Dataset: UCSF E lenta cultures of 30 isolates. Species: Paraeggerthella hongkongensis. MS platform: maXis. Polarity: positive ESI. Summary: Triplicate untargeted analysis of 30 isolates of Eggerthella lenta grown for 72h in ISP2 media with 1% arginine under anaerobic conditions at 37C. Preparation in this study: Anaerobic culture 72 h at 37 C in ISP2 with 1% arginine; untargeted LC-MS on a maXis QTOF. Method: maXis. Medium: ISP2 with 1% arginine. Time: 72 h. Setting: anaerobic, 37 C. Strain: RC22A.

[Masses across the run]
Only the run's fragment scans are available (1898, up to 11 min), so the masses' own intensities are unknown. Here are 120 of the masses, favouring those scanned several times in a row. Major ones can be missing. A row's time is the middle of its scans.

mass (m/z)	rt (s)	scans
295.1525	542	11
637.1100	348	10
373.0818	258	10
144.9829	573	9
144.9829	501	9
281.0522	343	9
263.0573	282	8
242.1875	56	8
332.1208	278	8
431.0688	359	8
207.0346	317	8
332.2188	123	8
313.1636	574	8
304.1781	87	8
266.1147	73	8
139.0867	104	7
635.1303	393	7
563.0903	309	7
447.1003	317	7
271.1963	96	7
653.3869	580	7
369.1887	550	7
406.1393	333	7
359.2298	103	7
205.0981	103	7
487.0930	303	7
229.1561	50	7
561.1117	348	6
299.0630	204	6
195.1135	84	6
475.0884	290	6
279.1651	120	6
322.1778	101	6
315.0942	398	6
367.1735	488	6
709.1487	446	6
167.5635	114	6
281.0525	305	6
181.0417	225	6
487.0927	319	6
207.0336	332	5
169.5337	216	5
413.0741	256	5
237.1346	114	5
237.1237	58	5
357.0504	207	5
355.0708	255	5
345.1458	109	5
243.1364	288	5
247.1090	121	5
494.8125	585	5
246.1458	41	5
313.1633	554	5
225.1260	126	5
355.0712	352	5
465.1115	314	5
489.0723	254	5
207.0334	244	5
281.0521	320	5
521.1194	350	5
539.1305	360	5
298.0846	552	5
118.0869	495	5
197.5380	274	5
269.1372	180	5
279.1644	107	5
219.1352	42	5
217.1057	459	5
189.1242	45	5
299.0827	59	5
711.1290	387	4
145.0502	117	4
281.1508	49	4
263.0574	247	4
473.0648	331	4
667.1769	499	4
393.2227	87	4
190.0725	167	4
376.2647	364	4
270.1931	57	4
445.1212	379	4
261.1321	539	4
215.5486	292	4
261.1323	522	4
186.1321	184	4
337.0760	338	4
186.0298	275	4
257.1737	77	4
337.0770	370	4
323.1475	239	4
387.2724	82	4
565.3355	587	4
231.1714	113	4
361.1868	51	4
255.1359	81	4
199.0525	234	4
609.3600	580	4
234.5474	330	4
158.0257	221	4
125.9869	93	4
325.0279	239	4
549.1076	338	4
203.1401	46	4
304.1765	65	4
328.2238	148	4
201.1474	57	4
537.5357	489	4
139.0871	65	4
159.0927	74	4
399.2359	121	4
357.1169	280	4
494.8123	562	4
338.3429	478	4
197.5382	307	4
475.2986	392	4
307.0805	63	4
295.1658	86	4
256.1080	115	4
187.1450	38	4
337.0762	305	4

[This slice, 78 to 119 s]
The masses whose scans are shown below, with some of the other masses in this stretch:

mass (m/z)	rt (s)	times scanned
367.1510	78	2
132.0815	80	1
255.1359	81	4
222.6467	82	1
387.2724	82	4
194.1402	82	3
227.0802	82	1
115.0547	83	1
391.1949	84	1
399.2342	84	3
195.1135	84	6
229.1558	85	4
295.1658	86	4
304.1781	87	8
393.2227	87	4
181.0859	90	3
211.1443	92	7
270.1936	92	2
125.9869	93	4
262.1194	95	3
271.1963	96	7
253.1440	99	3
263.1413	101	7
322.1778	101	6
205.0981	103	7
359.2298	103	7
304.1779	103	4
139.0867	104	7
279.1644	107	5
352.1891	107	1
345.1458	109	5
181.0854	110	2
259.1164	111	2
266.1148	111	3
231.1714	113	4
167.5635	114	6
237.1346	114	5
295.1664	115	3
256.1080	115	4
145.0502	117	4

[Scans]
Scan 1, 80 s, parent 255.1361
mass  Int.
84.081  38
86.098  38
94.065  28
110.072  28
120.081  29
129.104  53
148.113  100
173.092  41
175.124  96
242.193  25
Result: Ion formula probably C12H19N2O4+.
Fragment ions: 175.124 C11H15N2+; 173.092 C7H13N2O3+; 148.113 C10H14N+; 120.081 C8H10N+; 94.065 C6H8N+; 84.081 C5H10N+

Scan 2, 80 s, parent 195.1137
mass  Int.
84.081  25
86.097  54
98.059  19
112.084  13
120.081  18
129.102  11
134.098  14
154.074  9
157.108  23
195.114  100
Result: Ion formula probably C10H15N2O2+.
Chance of each structure for C10H14N2O2 [M+H]+: Nerbacadol, Cc1oncc1C(=O)N1CCCCC1, p=0.15; something else, p=0.85
Fragment ions: 195.114 C10H15N2O2+ precursor; 154.074 C7H10N2O2+•; 129.102 C6H13N2O+; 120.081 C8H10N+; 86.097 C5H12N+; 84.081 C5H10N+

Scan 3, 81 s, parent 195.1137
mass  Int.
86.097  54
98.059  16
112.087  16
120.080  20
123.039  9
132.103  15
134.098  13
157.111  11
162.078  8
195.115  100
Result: The ion is C10H15N2O2+. This scan alone may not settle the call.

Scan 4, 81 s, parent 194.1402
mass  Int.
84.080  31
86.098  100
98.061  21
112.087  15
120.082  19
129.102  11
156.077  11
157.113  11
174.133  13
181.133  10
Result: Ion formula probably C9H16N5+. This scan alone may not settle the call.

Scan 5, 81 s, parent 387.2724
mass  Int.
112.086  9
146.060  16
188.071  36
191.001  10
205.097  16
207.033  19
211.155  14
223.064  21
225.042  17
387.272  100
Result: The ion is C17H35N6O4+. This scan alone may not settle the call.

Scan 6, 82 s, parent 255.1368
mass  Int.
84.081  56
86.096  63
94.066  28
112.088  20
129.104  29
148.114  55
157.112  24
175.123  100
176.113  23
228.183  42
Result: Ion formula probably C12H19N2O4+.
Fragment ions: 175.123 C11H15N2+; 94.066 C6H8N+; 86.096 C5H12N+; 84.081 C5H10N+

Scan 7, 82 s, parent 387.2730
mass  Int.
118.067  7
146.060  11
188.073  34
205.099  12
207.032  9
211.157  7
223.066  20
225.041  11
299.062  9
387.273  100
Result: Reads as magnesium adduct ion (MgC18H39N2O5+).

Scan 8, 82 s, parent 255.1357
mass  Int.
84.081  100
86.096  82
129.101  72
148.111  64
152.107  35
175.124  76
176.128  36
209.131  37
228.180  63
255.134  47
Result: Ion formula probably C12H19N2O4+. This scan alone may not settle the call.

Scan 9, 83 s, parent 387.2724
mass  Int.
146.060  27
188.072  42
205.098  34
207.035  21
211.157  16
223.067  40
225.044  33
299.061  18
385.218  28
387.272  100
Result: The ion is C17H35N6O4+. This scan alone may not settle the call.

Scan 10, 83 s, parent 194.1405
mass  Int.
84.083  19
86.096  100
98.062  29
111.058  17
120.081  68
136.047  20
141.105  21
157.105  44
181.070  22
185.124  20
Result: Ion formula probably C9H16N5+. This scan alone may not settle the call. Some main peaks are unassigned, so the spectrum may be mixed.

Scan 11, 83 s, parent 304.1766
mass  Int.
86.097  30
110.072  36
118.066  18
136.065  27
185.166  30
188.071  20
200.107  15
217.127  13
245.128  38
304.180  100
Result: By mass alone: 86.097 C5H12N+.

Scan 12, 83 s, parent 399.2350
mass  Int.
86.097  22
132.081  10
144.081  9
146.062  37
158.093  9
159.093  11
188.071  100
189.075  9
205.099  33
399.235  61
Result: Tentatively Pyroglutamylisoleucylarginine, CCC(C)C(NC(=O)C1CCC(=O)N1)C(=O)NC(CCCN=C(N)N)C(=O)O or a related isomer (C17H30N6O5, [M+H]+).
Fragment ions: 399.235 C17H31N6O5+ precursor; 188.071 C11H10NO2+; 158.093 C6H12N3O2+; 144.081 C10H10N+; 132.081 C9H10N+; 86.097 C5H12N+

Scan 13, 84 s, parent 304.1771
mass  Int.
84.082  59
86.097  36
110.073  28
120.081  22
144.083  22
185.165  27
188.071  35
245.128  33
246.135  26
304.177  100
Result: Tentatively N=C(N)NCCCC1NC(=O)C(Cc2ccccc2)NC1=O or a related isomer (C15H21N5O2, [M+H]+). Likely class: Carboxylic acids and derivatives. This scan alone may not settle the call.
Fragment ions: 304.177 C15H22N5O2+ precursor; 246.135 C12H16N5O+; 245.128 C14H17N2O2+; 188.071 C11H10NO2+; 120.081 C8H10N+; 86.097 C5H12N+; 84.082 C5H10N+

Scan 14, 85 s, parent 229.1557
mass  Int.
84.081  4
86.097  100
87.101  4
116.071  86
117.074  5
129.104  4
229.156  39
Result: Tentatively H-Ile-Pro-OH, CCC(C)C(N)C(=O)N1CCCC1C(=O)O or a related isomer (C11H20N2O3, [M+H]+). Likely class: Carboxylic acids and derivatives.
Chance of each structure for C11H20N2O3 [M+H]+: H-Ile-Pro-OH, CCC(C)C(N)C(=O)N1CCCC1C(=O)O, p=0.18; Leucylproline, CC(C)CC(N)C(=O)N1CCCC1C(=O)O, p=0.14; something else, p=0.68
Fragment ions: 229.156 C11H21N2O3+ precursor; 116.071 C5H10NO2+; 86.097 C5H12N+; 84.081 C5H10N+

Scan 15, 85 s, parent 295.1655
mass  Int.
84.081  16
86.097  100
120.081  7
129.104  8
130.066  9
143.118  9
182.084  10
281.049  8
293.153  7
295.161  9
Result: Ion C15H23N2O4+, likely [M+H]+ of C15H22N2O4; structure open.
Chance of each structure for C15H22N2O4 [M+H]+: H-Leu-Tyr-OH, CC(C)CC(N)C(=O)NC(Cc1ccc(O)cc1)C(=O)O, p=0.22; Ile-Tyr, CCC(C)C(N)C(=O)NC(Cc1ccc(O)cc1)C(=O)O, p=0.05; something else, p=0.73
Fragment ions: 182.084 C12H10N2+•; 143.118 C7H15N2O+; 130.066 C9H8N+; 120.081 C8H10N+; 86.097 C5H12N+; 84.081 C5H10N+

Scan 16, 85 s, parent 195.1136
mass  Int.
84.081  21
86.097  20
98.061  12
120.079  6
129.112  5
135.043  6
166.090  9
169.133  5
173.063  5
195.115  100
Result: Possibly a dimer of the ion at 98.061. Candidate ion formulas, none certain: C10H15N2O2+ 0.63. The first would be C10H14N2O2 as [M+H]+. If C10H15N2O2+: assigned ions: 98.061 C5H8NO+, 86.097 C5H12N+, 84.081 C5H10N+.

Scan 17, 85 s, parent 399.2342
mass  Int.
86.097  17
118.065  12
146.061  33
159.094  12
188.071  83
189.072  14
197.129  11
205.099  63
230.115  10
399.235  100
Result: Tentatively Pyroglutamylisoleucylarginine, CCC(C)C(NC(=O)C1CCC(=O)N1)C(=O)NC(CCCN=C(N)N)C(=O)O or a related isomer (C17H30N6O5, [M+H]+).
Fragment ions: 399.235 C17H31N6O5+ precursor; 197.129 C10H17N2O2+; 188.071 C11H10NO2+; 146.061 C9H8NO+; 118.065 C8H8N+; 86.097 C5H12N+

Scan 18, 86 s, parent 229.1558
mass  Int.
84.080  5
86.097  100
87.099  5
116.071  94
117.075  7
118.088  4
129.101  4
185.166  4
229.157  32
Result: Tentatively H-Ile-Pro-OH, CCC(C)C(N)C(=O)N1CCCC1C(=O)O or a related isomer (C11H20N2O3, [M+H]+). Likely class: Carboxylic acids and derivatives.
Chance of each structure for C11H20N2O3 [M+H]+: H-Ile-Pro-OH, CCC(C)C(N)C(=O)N1CCCC1C(=O)O, p=0.18; Leucylproline, CC(C)CC(N)C(=O)N1CCCC1C(=O)O, p=0.14; something else, p=0.68
Fragment ions: 229.157 C11H21N2O3+ precursor; 116.071 C5H10NO2+; 86.097 C5H12N+; 84.080 C5H10N+

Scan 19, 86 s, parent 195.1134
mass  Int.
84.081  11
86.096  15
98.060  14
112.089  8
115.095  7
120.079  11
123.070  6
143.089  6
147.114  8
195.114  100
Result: Ion formula probably C10H15N2O2+.

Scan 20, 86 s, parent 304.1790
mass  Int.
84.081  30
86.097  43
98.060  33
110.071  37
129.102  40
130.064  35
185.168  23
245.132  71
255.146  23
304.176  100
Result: Ion formula probably C15H22N5O2+. This scan alone may not settle the call.

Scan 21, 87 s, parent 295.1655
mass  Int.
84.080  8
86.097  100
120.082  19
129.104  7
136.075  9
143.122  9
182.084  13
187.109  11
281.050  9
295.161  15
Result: Ion C15H23N2O4+, likely [M+H]+ of C15H22N2O4; structure open.
Chance of each structure for C15H22N2O4 [M+H]+: H-Leu-Tyr-OH, CC(C)CC(N)C(=O)NC(Cc1ccc(O)cc1)C(=O)O, p=0.42; Ile-Tyr, CCC(C)C(N)C(=O)NC(Cc1ccc(O)cc1)C(=O)O, p=0.11; something else, p=0.47
Fragment ions: 187.109 C8H15N2O3+; 182.084 C12H10N2+•; 136.075 C8H10NO+; 86.097 C5H12N+

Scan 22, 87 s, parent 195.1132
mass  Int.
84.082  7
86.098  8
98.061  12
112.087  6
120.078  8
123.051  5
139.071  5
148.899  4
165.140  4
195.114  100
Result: Ion formula probably C10H15N2O2+. This scan alone may not settle the call.

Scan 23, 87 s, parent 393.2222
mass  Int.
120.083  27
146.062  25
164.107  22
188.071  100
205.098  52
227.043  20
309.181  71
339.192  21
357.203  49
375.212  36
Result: Ion formula probably C17H33N2O8+. This scan alone may not settle the call.
Fragment ions: 375.212 C17H31N2O7+; 357.203 C17H29N2O6+; 339.192 C17H27N2O5+; 309.181 C16H25N2O4+; 205.098 C11H13N2O2+; 188.071 C11H10NO2+; 164.107 C10H14NO+

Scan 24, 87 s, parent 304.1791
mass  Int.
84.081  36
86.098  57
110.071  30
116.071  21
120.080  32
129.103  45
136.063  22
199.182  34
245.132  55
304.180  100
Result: By mass alone: 129.103 C6H13N2O+, 120.080 C8H10N+, 116.071 C5H10NO2+, 110.071 C5H8N3+, 84.081 C5H10N+.

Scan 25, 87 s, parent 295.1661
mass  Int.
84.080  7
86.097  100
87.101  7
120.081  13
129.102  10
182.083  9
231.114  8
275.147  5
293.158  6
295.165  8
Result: Tentatively H-Leu-Tyr-OH, CC(C)CC(N)C(=O)NC(Cc1ccc(O)cc1)C(=O)O or a related isomer (C15H22N2O4, [M+H]+).
Fragment ions: 231.114 C13H15N2O2+; 129.102 C6H13N2O+; 120.081 C8H10N+; 86.097 C5H12N+; 84.080 C5H10N+

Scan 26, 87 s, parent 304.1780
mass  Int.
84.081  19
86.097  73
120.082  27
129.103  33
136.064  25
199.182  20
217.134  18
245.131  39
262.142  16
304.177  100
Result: Tentatively N=C(N)NCCCC1NC(=O)C(Cc2ccccc2)NC1=O or a related isomer (C15H21N5O2, [M+H]+). Likely class: Carboxylic acids and derivatives. This scan alone may not settle the call.
Fragment ions: 304.177 C15H22N5O2+ precursor; 262.142 C13H18N4O2+•; 217.134 C13H17N2O+; 136.064 C7H8N2O+•; 129.103 C6H13N2O+; 120.082 C8H10N+; 86.097 C5H12N+; 84.081 C5H10N+

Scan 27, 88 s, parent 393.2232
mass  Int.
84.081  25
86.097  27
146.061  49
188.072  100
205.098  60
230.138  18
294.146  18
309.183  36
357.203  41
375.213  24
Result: Ion formula probably C17H33N2O8+. This scan alone may not settle the call.
Fragment ions: 375.213 C17H31N2O7+; 357.203 C17H29N2O6+; 309.183 C16H25N2O4+; 294.146 C16H22O5+•; 230.138 C11H20NO4+; 205.098 C11H13N2O2+; 188.072 C11H10NO2+; 146.061 C9H8NO+; 86.097 C5H12N+; 84.081 C5H10N+

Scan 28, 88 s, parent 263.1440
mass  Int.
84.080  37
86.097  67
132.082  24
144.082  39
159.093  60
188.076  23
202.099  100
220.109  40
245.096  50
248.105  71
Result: By mass alone: 86.097 C5H12N+.

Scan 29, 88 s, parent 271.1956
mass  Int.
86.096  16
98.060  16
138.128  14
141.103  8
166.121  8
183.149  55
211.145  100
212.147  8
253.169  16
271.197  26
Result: By mass alone: 138.128 C9H16N+, 86.096 C5H12N+.

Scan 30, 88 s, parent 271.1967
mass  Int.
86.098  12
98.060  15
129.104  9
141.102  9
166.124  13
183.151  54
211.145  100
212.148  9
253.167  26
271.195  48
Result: Ion formula probably C12H24N5O2+. What was isolated is the M+1 isotope of that ion.

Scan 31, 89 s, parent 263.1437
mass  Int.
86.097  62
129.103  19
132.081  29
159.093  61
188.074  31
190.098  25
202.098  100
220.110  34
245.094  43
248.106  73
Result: By mass alone: 129.103 C6H13N2O+, 86.097 C5H12N+.

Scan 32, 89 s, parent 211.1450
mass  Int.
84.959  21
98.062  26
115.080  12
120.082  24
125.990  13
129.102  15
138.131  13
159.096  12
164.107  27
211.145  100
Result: Ion formula probably C11H19N2O2+.

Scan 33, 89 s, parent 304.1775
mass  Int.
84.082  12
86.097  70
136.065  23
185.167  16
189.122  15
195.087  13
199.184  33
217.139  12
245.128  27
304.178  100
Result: [M+H]+ of C15H21N5O2; probably N=C(N)NCCCC1NC(=O)C(Cc2ccccc2)NC1=O or a near isomer. This scan alone may not settle the call.
Fragment ions: 304.178 C15H22N5O2+ precursor; 245.128 C14H17N2O2+; 195.087 C8H11N4O2+; 86.097 C5H12N+

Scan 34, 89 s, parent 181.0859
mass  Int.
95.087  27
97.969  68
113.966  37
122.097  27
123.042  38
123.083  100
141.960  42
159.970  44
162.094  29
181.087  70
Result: By mass alone: 95.087 C7H11+.

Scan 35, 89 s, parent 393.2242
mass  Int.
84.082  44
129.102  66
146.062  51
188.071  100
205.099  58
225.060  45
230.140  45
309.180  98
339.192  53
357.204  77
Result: Ion formula probably C17H33N2O8+. This scan alone may not settle the call.
Fragment ions: 357.204 C17H29N2O6+; 339.192 C17H27N2O5+; 309.180 C16H25N2O4+; 230.140 C11H20NO4+; 225.060 C7H13O8+; 188.071 C11H10NO2+; 129.102 C6H13N2O+; 84.082 C5H10N+

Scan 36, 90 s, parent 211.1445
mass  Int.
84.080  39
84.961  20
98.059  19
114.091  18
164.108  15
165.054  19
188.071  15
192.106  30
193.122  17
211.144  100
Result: Ion formula probably C11H19N2O2+.

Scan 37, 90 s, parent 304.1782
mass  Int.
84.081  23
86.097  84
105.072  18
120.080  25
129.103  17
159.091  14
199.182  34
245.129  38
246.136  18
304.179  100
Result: Tentatively N=C(N)NCCCC1NC(=O)C(Cc2ccccc2)NC1=O or a related isomer (C15H21N5O2, [M+H]+). This scan alone may not settle the call.
Fragment ions: 304.179 C15H22N5O2+ precursor; 246.136 C12H16N5O+; 245.129 C14H17N2O2+; 129.103 C6H13N2O+; 86.097 C5H12N+; 84.081 C5H10N+

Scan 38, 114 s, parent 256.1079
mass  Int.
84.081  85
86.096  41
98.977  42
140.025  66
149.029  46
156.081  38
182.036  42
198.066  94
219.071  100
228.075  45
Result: Losses from the precursor: C2H4 to 228.075. By mass alone: 156.081 C11H10N+, 86.096 C5H12N+, 84.081 C5H10N+.

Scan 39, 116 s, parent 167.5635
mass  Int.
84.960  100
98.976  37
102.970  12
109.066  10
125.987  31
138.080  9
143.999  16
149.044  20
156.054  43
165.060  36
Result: Unassigned.

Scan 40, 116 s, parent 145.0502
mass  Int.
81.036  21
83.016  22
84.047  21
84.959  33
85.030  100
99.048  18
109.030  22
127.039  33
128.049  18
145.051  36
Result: Ion formula probably C6H9O4+.

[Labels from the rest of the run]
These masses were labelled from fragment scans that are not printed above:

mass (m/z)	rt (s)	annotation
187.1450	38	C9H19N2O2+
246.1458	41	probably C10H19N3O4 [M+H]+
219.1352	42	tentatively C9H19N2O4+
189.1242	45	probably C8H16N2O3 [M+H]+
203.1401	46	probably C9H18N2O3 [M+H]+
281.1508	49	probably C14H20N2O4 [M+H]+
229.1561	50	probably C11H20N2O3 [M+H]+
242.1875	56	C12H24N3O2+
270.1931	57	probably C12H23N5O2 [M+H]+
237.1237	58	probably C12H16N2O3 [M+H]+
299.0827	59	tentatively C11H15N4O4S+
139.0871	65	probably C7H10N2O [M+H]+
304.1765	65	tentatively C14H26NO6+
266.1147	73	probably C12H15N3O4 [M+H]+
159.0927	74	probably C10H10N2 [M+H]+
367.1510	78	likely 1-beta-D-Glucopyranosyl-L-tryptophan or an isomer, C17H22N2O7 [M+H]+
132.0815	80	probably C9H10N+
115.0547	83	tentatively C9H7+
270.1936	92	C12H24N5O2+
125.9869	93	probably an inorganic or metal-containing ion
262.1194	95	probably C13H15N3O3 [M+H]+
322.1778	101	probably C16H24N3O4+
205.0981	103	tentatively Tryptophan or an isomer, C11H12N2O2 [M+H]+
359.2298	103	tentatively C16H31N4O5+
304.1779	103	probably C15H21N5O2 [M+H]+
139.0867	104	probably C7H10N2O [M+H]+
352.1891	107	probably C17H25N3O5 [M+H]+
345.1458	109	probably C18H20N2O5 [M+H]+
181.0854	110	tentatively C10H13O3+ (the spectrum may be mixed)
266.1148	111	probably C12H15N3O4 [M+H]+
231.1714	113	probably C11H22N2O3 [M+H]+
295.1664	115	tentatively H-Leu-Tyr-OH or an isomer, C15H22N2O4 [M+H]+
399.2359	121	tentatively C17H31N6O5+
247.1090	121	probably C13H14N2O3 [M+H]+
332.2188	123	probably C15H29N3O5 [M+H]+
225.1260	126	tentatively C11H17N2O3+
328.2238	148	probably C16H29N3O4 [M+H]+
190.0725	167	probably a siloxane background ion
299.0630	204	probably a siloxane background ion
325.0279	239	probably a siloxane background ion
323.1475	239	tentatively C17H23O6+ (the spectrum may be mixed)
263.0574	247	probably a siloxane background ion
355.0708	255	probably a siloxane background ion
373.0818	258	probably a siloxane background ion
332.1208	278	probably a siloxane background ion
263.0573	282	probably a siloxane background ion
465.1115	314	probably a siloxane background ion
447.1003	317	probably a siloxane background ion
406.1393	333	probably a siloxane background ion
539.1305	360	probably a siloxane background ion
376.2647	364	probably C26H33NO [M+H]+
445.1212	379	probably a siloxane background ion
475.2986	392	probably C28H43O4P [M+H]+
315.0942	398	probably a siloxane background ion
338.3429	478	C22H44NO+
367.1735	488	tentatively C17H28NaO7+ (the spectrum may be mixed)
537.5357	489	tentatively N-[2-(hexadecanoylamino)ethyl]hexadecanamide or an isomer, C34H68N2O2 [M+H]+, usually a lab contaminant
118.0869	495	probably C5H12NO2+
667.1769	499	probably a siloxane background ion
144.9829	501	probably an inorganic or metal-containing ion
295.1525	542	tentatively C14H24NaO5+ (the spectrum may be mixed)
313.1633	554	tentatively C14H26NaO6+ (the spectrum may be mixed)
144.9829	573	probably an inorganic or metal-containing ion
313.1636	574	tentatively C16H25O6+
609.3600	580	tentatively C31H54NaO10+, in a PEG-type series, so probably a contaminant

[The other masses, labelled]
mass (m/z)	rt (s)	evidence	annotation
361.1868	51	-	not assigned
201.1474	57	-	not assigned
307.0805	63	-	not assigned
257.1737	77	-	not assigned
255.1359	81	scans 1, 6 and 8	tentatively C12H19N2O4+
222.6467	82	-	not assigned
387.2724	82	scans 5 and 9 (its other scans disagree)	probably C17H35N6O4+
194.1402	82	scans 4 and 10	tentatively C9H16N5+
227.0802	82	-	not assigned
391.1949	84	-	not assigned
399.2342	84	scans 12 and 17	tentatively Pyroglutamylisoleucylarginine or an isomer, C17H30N6O5 [M+H]+
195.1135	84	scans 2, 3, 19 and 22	tentatively C10H15N2O2+
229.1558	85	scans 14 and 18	tentatively H-Ile-Pro-OH or an isomer, C11H20N2O3 [M+H]+
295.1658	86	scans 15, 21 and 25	tentatively H-Leu-Tyr-OH or an isomer, C15H22N2O4 [M+H]+
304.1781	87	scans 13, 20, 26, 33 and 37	likely N=C(N)NCCCC1NC(=O)C(Cc2ccccc2)NC1=O or an isomer, C15H21N5O2 [M+H]+
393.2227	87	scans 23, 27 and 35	tentatively C17H33N2O8+
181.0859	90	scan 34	not assigned
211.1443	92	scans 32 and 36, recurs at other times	tentatively C11H19N2O2+ (perhaps background, or a peak's tail)
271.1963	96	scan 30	perhaps an isotope peak of C12H24N5O2+
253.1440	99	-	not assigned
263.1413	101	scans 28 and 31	not assigned
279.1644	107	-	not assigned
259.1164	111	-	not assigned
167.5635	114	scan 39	not assigned
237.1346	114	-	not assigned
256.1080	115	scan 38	not assigned
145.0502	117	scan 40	tentatively C6H9O4+
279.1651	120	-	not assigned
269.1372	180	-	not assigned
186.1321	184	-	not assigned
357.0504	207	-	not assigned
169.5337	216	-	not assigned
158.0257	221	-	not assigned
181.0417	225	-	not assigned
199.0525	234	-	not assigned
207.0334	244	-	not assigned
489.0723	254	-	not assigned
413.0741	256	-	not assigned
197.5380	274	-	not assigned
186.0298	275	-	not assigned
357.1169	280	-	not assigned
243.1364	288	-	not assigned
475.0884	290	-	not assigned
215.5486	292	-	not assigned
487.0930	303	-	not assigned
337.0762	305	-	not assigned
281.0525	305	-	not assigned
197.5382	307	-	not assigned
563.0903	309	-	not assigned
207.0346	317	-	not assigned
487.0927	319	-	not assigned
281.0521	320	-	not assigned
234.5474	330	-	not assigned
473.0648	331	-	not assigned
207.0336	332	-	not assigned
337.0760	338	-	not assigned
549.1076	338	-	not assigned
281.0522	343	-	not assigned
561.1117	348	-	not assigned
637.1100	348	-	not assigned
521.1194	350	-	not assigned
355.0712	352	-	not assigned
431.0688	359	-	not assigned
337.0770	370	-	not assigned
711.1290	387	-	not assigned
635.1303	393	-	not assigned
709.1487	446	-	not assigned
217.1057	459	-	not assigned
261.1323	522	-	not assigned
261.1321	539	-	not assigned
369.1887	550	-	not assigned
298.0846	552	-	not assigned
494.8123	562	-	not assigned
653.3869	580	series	likely a PEG-type polymer or detergent, in a series with steps of C2H4O
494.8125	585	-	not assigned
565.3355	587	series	likely a PEG-type polymer or detergent, in a series with steps of C2H4O